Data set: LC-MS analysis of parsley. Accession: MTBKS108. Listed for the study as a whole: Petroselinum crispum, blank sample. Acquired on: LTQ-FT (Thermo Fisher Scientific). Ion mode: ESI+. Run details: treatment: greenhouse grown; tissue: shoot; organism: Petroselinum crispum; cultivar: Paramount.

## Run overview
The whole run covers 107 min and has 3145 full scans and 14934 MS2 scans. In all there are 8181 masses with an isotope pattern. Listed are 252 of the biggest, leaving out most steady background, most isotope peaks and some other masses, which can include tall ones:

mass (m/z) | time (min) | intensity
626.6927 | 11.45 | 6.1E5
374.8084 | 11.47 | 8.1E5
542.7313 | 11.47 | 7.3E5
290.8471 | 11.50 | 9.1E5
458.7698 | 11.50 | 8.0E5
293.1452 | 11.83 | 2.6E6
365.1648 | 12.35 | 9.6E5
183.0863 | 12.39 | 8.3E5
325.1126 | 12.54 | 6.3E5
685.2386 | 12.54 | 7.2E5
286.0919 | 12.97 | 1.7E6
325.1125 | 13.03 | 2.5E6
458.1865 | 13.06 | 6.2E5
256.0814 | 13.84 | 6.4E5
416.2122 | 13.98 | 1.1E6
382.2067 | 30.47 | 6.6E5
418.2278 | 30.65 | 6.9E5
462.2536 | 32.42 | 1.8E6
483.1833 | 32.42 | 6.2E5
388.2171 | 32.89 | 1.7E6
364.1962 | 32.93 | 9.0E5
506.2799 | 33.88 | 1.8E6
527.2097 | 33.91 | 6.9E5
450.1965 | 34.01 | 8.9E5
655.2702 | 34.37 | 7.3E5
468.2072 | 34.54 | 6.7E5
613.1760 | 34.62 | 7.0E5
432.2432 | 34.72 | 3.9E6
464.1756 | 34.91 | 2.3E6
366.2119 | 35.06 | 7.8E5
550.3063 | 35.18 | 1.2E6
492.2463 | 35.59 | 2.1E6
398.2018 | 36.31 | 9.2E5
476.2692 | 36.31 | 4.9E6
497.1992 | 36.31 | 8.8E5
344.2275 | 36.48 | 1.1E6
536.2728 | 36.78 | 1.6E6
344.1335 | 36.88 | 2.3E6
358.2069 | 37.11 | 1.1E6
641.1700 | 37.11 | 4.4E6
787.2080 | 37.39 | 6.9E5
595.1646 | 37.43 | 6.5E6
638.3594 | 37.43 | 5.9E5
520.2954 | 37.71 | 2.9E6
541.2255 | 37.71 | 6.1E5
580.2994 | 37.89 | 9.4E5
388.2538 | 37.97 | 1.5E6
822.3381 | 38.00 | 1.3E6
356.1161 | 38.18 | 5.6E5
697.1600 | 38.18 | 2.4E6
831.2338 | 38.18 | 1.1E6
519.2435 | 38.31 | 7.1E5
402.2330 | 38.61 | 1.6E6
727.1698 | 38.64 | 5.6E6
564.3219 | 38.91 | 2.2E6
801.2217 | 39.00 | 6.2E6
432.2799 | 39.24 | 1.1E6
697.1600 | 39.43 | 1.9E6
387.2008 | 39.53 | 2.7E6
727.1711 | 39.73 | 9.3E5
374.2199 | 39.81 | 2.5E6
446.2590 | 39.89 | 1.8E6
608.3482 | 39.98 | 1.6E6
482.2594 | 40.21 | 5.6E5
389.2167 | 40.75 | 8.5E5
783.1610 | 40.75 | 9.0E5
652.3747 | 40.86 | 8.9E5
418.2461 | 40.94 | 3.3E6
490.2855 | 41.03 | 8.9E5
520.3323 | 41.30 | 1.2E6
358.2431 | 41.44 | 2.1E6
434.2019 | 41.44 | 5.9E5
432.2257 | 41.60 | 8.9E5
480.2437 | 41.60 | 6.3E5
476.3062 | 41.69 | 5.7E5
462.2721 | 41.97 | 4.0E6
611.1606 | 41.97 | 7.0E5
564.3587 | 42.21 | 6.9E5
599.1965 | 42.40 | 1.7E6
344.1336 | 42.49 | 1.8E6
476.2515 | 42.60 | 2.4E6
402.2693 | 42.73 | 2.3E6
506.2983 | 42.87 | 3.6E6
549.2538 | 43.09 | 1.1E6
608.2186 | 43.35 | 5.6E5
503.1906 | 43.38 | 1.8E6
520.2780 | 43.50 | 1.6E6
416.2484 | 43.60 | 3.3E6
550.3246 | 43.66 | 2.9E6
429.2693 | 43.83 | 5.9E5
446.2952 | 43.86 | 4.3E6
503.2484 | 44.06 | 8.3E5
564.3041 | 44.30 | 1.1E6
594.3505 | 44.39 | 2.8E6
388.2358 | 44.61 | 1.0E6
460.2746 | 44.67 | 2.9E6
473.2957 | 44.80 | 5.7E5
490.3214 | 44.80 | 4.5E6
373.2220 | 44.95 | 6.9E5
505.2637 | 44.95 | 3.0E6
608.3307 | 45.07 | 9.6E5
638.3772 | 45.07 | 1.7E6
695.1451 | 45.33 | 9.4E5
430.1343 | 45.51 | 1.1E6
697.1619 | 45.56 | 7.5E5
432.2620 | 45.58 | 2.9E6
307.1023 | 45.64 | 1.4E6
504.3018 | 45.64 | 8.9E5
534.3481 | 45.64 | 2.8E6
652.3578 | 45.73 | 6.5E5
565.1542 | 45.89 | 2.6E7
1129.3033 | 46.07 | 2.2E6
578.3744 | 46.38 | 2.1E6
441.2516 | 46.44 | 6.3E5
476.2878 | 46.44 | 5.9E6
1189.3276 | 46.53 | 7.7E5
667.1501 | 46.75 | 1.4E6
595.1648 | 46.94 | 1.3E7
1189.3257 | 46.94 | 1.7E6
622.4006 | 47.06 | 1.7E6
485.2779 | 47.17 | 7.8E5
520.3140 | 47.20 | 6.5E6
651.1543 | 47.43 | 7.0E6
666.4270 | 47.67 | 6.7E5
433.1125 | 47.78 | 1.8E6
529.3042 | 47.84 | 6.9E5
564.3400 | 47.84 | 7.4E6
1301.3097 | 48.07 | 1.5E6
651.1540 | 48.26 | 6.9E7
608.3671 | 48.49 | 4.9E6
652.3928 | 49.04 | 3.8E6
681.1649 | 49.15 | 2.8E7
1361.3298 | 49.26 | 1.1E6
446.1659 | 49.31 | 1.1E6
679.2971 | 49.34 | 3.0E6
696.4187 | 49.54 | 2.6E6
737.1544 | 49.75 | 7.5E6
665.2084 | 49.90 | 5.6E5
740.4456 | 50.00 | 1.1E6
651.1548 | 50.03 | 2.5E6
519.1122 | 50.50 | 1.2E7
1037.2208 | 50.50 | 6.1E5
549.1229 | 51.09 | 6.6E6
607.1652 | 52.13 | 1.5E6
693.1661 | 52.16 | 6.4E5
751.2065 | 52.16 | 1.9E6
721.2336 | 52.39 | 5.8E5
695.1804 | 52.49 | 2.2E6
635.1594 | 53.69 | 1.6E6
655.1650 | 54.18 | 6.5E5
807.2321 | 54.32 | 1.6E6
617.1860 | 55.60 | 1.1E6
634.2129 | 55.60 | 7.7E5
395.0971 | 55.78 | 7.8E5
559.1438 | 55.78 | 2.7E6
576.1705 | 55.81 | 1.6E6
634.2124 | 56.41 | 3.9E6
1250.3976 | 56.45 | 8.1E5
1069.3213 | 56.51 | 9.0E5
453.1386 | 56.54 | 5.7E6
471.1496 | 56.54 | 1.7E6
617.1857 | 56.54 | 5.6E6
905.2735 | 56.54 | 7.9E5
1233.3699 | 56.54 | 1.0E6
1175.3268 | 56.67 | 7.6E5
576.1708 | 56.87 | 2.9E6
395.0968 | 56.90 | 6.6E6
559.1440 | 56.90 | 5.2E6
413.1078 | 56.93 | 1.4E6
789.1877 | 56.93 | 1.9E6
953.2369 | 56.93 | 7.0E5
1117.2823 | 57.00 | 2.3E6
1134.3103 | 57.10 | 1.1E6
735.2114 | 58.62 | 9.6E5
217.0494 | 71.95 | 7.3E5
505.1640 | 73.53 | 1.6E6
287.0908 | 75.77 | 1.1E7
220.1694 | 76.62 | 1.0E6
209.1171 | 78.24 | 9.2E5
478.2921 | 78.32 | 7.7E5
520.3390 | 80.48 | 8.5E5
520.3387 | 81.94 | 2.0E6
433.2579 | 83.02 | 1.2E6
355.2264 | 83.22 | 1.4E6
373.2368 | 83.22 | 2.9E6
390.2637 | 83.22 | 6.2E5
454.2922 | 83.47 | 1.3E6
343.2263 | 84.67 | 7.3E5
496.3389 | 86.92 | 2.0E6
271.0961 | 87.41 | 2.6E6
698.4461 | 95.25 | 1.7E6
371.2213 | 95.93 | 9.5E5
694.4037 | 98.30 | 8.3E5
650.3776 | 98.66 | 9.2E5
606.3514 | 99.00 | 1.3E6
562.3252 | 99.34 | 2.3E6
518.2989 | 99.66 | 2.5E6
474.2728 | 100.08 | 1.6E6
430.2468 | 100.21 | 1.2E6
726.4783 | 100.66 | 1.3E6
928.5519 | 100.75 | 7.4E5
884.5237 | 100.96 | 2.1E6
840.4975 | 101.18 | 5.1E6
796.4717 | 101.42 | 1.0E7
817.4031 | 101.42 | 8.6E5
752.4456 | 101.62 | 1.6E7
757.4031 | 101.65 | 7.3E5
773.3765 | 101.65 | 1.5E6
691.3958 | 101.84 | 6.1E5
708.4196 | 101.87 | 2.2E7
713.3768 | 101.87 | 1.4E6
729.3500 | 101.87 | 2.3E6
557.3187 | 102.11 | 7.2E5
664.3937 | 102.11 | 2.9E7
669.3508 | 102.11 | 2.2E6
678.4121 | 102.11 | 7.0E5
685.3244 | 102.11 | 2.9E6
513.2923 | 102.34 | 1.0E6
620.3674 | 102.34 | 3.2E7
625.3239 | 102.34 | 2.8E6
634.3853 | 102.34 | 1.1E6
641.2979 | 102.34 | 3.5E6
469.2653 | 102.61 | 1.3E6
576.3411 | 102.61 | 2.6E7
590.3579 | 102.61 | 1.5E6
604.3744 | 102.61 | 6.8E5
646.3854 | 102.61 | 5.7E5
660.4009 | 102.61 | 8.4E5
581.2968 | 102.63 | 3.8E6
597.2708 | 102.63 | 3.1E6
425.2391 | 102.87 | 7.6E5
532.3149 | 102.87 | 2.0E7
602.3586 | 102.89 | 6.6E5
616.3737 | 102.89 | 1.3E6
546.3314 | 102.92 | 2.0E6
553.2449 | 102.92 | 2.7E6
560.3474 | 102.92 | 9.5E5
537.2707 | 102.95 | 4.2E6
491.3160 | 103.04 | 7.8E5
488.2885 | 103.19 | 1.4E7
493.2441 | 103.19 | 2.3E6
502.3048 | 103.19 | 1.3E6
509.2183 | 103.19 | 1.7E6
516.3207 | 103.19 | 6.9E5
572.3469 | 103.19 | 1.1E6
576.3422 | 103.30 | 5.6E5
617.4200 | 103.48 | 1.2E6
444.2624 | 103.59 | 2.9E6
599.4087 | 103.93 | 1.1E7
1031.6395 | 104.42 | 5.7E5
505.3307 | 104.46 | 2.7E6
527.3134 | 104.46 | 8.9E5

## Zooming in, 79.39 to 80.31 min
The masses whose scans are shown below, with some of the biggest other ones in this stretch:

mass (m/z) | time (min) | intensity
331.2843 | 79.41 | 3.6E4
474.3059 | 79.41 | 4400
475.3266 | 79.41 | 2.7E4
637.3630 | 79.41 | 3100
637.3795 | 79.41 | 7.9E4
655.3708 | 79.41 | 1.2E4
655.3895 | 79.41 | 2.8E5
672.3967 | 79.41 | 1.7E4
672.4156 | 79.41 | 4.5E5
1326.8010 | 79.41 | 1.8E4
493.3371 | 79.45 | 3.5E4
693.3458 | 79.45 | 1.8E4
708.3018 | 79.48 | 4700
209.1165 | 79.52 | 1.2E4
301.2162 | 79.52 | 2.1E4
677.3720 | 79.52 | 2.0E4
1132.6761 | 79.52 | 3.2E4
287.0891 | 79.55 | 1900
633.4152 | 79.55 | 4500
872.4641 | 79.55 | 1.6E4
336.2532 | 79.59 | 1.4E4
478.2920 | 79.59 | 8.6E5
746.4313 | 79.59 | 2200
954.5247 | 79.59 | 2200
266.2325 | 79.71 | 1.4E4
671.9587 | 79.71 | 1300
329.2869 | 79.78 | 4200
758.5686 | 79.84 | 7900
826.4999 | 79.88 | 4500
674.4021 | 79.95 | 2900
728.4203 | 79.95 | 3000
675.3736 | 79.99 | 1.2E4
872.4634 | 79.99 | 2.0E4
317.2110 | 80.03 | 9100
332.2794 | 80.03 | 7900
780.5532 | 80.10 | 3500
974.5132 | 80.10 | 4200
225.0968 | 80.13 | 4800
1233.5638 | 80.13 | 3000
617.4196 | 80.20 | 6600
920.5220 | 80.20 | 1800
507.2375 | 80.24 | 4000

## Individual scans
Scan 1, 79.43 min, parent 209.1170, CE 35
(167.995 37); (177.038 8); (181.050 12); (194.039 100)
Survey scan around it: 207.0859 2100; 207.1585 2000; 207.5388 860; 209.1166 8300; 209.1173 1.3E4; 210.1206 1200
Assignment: Tentative composition C12H17O3+. Much of the strong signal is not assigned to this ion.

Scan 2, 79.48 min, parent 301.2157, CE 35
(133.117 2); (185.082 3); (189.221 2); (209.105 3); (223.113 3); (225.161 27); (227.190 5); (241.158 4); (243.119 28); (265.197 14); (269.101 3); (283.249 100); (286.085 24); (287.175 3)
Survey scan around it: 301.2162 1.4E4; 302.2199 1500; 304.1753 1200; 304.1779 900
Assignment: Tentative composition C20H29O2+. This scan alone may not settle the call. Much of the strong signal is not assigned to this ion.

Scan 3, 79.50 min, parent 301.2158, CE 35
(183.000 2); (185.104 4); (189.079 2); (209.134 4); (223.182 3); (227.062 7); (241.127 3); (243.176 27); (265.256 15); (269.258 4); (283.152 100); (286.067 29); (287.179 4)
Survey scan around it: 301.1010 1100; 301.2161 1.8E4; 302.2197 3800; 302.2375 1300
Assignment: Tentative composition C20H29O2+. This scan alone may not settle the call. Much of the strong signal is not assigned to this ion.

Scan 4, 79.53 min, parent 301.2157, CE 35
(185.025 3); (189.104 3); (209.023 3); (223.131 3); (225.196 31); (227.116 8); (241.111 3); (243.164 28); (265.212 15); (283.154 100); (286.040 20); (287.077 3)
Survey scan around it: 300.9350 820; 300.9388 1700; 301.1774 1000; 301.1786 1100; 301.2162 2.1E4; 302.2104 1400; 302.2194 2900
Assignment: Tentative composition C20H29O2+. This scan alone may not settle the call. Much of the strong signal is not assigned to this ion.

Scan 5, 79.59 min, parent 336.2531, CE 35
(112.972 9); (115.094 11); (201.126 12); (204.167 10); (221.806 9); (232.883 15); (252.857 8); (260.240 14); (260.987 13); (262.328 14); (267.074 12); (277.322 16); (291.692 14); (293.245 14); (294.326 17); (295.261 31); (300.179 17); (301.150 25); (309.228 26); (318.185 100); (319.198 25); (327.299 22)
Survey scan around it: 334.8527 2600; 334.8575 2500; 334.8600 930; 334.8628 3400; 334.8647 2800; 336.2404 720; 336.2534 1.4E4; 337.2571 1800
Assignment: Tentative composition C20H34NO3+. Much of the strong signal is not assigned to this ion.

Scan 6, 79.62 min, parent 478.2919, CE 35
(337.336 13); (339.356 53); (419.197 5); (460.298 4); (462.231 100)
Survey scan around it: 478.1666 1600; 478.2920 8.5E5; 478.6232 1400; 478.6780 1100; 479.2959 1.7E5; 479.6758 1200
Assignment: Tentative composition C23H45NO7P+. This scan alone may not settle the call. Much of the strong signal is not assigned to this ion.

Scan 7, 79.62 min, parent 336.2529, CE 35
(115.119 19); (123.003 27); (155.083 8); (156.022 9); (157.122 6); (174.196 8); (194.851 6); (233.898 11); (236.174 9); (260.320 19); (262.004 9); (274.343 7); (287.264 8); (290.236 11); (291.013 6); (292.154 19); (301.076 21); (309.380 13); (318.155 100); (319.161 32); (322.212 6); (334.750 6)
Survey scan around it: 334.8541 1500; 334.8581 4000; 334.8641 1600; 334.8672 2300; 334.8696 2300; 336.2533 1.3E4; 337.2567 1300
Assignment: Tentative composition C20H34NO3+. Much of the strong signal is not assigned to this ion.

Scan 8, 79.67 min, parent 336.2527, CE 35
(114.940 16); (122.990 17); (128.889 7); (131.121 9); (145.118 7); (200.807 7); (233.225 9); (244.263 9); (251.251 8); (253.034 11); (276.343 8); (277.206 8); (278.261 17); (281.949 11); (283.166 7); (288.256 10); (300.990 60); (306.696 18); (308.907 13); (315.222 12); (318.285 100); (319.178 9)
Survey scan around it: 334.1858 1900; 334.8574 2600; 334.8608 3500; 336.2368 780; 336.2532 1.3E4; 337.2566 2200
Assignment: Tentative composition C20H34NO3+. Much of the strong signal is not assigned to this ion.

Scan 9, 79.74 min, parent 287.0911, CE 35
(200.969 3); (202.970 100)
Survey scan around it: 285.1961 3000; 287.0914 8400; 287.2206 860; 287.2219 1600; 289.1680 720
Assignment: Ion formula C16H15O5+; adduct and structure open. This scan alone may not settle the call. Much of the strong signal is not assigned to this ion.

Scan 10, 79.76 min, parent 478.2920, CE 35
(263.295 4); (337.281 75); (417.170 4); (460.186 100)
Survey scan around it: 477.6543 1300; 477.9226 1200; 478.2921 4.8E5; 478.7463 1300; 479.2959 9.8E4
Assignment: Tentative composition C23H45NO7P+. This scan alone may not settle the call. Much of the strong signal is not assigned to this ion.

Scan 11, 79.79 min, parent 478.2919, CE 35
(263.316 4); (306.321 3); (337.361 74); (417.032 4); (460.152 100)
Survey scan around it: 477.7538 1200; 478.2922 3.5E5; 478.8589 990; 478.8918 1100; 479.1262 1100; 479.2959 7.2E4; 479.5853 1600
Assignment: Tentative composition C23H45NO7P+. This scan alone may not settle the call. Much of the strong signal is not assigned to this ion.

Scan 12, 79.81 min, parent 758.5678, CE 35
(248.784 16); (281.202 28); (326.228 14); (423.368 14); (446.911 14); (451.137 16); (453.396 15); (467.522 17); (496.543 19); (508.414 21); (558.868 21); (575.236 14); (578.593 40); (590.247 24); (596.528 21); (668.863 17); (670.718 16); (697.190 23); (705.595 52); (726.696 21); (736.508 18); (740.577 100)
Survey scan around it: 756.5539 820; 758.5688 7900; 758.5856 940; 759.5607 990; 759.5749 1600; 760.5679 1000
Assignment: Tentative composition C42H81NO8P+. Much of the strong signal is not assigned to this ion.

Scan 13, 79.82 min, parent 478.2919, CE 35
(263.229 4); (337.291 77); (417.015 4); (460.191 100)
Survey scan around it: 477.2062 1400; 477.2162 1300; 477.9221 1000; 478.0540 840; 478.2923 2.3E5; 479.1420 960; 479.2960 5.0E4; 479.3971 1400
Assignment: Tentative composition C23H45NO7P+. This scan alone may not settle the call. Much of the strong signal is not assigned to this ion.

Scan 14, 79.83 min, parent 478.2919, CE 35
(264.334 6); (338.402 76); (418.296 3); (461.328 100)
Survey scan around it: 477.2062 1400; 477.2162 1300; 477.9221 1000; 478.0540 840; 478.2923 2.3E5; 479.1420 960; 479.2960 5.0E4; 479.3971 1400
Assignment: Tentative composition C23H45NO7P+. This scan alone may not settle the call. Much of the strong signal is not assigned to this ion.

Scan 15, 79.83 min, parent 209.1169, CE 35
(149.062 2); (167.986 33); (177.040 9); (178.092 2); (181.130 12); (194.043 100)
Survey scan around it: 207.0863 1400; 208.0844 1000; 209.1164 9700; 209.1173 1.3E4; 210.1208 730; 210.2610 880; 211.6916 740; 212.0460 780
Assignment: Ion formula C12H17O3+; adduct and structure open. This scan alone may not settle the call. Much of the strong signal is not assigned to this ion.

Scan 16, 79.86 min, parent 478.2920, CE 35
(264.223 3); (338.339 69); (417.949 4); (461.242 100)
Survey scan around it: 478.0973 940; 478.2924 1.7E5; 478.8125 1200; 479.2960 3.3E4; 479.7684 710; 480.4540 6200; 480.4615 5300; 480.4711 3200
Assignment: Tentative composition C23H45NO7P+. This scan alone may not settle the call. Much of the strong signal is not assigned to this ion.

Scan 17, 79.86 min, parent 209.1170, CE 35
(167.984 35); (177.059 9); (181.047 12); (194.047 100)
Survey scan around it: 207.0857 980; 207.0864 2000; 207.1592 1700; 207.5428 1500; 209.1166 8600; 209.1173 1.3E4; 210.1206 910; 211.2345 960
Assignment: Ion formula C12H17O3+; adduct and structure open. This scan alone may not settle the call. Much of the strong signal is not assigned to this ion.

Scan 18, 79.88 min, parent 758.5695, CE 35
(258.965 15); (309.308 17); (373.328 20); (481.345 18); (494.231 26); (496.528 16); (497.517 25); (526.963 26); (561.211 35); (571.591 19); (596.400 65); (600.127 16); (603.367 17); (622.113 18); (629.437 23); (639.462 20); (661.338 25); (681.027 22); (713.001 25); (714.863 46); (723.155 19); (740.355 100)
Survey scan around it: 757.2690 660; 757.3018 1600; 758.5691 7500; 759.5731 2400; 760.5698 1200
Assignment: Tentative composition C42H81NO8P+. Much of the strong signal is not assigned to this ion.

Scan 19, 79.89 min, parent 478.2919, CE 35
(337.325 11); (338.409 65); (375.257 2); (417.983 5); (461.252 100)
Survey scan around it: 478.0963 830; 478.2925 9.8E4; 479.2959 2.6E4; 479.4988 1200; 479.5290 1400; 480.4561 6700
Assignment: Tentative composition C23H45NO7P+. This scan alone may not settle the call.

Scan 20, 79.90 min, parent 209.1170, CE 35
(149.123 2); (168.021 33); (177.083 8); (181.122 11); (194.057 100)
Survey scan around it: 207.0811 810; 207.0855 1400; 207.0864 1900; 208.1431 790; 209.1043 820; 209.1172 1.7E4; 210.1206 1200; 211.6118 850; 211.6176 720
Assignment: Ion formula C12H17O3+; adduct and structure open. This scan alone may not settle the call. Much of the strong signal is not assigned to this ion.

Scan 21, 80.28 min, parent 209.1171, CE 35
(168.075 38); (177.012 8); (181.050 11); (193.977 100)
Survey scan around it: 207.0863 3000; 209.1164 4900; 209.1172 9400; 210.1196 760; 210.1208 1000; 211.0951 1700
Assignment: Tentative composition C12H17O3+. Much of the strong signal is not assigned to this ion.

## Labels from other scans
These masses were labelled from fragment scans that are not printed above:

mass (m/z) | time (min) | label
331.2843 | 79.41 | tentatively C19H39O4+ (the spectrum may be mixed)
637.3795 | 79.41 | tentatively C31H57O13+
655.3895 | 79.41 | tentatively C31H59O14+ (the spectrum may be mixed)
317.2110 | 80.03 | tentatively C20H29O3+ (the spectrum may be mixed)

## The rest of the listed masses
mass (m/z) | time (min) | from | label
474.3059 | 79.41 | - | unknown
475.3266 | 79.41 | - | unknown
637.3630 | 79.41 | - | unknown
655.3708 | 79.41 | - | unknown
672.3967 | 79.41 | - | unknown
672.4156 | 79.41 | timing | probably [M+NH4]+ of the molecule that gives 655.3895 (tentatively C31H58O14)
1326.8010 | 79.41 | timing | probably [2M+NH4]+ of the molecule that gives 655.3895 (tentatively C31H58O14)
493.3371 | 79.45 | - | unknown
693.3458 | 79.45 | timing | probably [M+K]+ of the molecule that gives 655.3895 (tentatively C31H58O14)
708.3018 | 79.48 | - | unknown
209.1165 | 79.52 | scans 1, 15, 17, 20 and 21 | tentatively C12H17O3+ (the spectrum may be mixed)
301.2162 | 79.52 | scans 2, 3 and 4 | tentatively C20H29O2+ (the spectrum may be mixed)
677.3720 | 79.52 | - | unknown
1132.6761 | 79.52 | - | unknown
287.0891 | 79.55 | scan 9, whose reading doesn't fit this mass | unknown
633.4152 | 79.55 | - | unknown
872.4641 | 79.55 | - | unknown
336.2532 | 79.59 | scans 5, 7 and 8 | tentatively C20H34NO3+ (the spectrum may be mixed)
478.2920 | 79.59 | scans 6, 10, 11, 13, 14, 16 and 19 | tentatively C23H45NO7P+ (the spectrum may be mixed)
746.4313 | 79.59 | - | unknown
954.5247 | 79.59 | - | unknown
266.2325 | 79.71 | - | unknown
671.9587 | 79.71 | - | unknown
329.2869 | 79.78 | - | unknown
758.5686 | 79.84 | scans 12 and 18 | tentatively C42H81NO8P+ (the spectrum may be mixed)
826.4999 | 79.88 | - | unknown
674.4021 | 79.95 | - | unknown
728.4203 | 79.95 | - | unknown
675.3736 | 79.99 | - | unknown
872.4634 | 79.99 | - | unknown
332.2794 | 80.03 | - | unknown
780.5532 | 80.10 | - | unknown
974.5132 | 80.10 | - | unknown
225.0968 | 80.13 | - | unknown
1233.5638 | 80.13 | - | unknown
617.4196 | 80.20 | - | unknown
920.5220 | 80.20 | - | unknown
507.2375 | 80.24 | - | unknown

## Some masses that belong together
- At 79.41 min, 4 masses probably come from one molecule, C31H58O14: 655.3895 [M+H]+, 672.4156 [M+NH4]+, 693.3458 [M+K]+ and 1326.8010 [2M+NH4]+.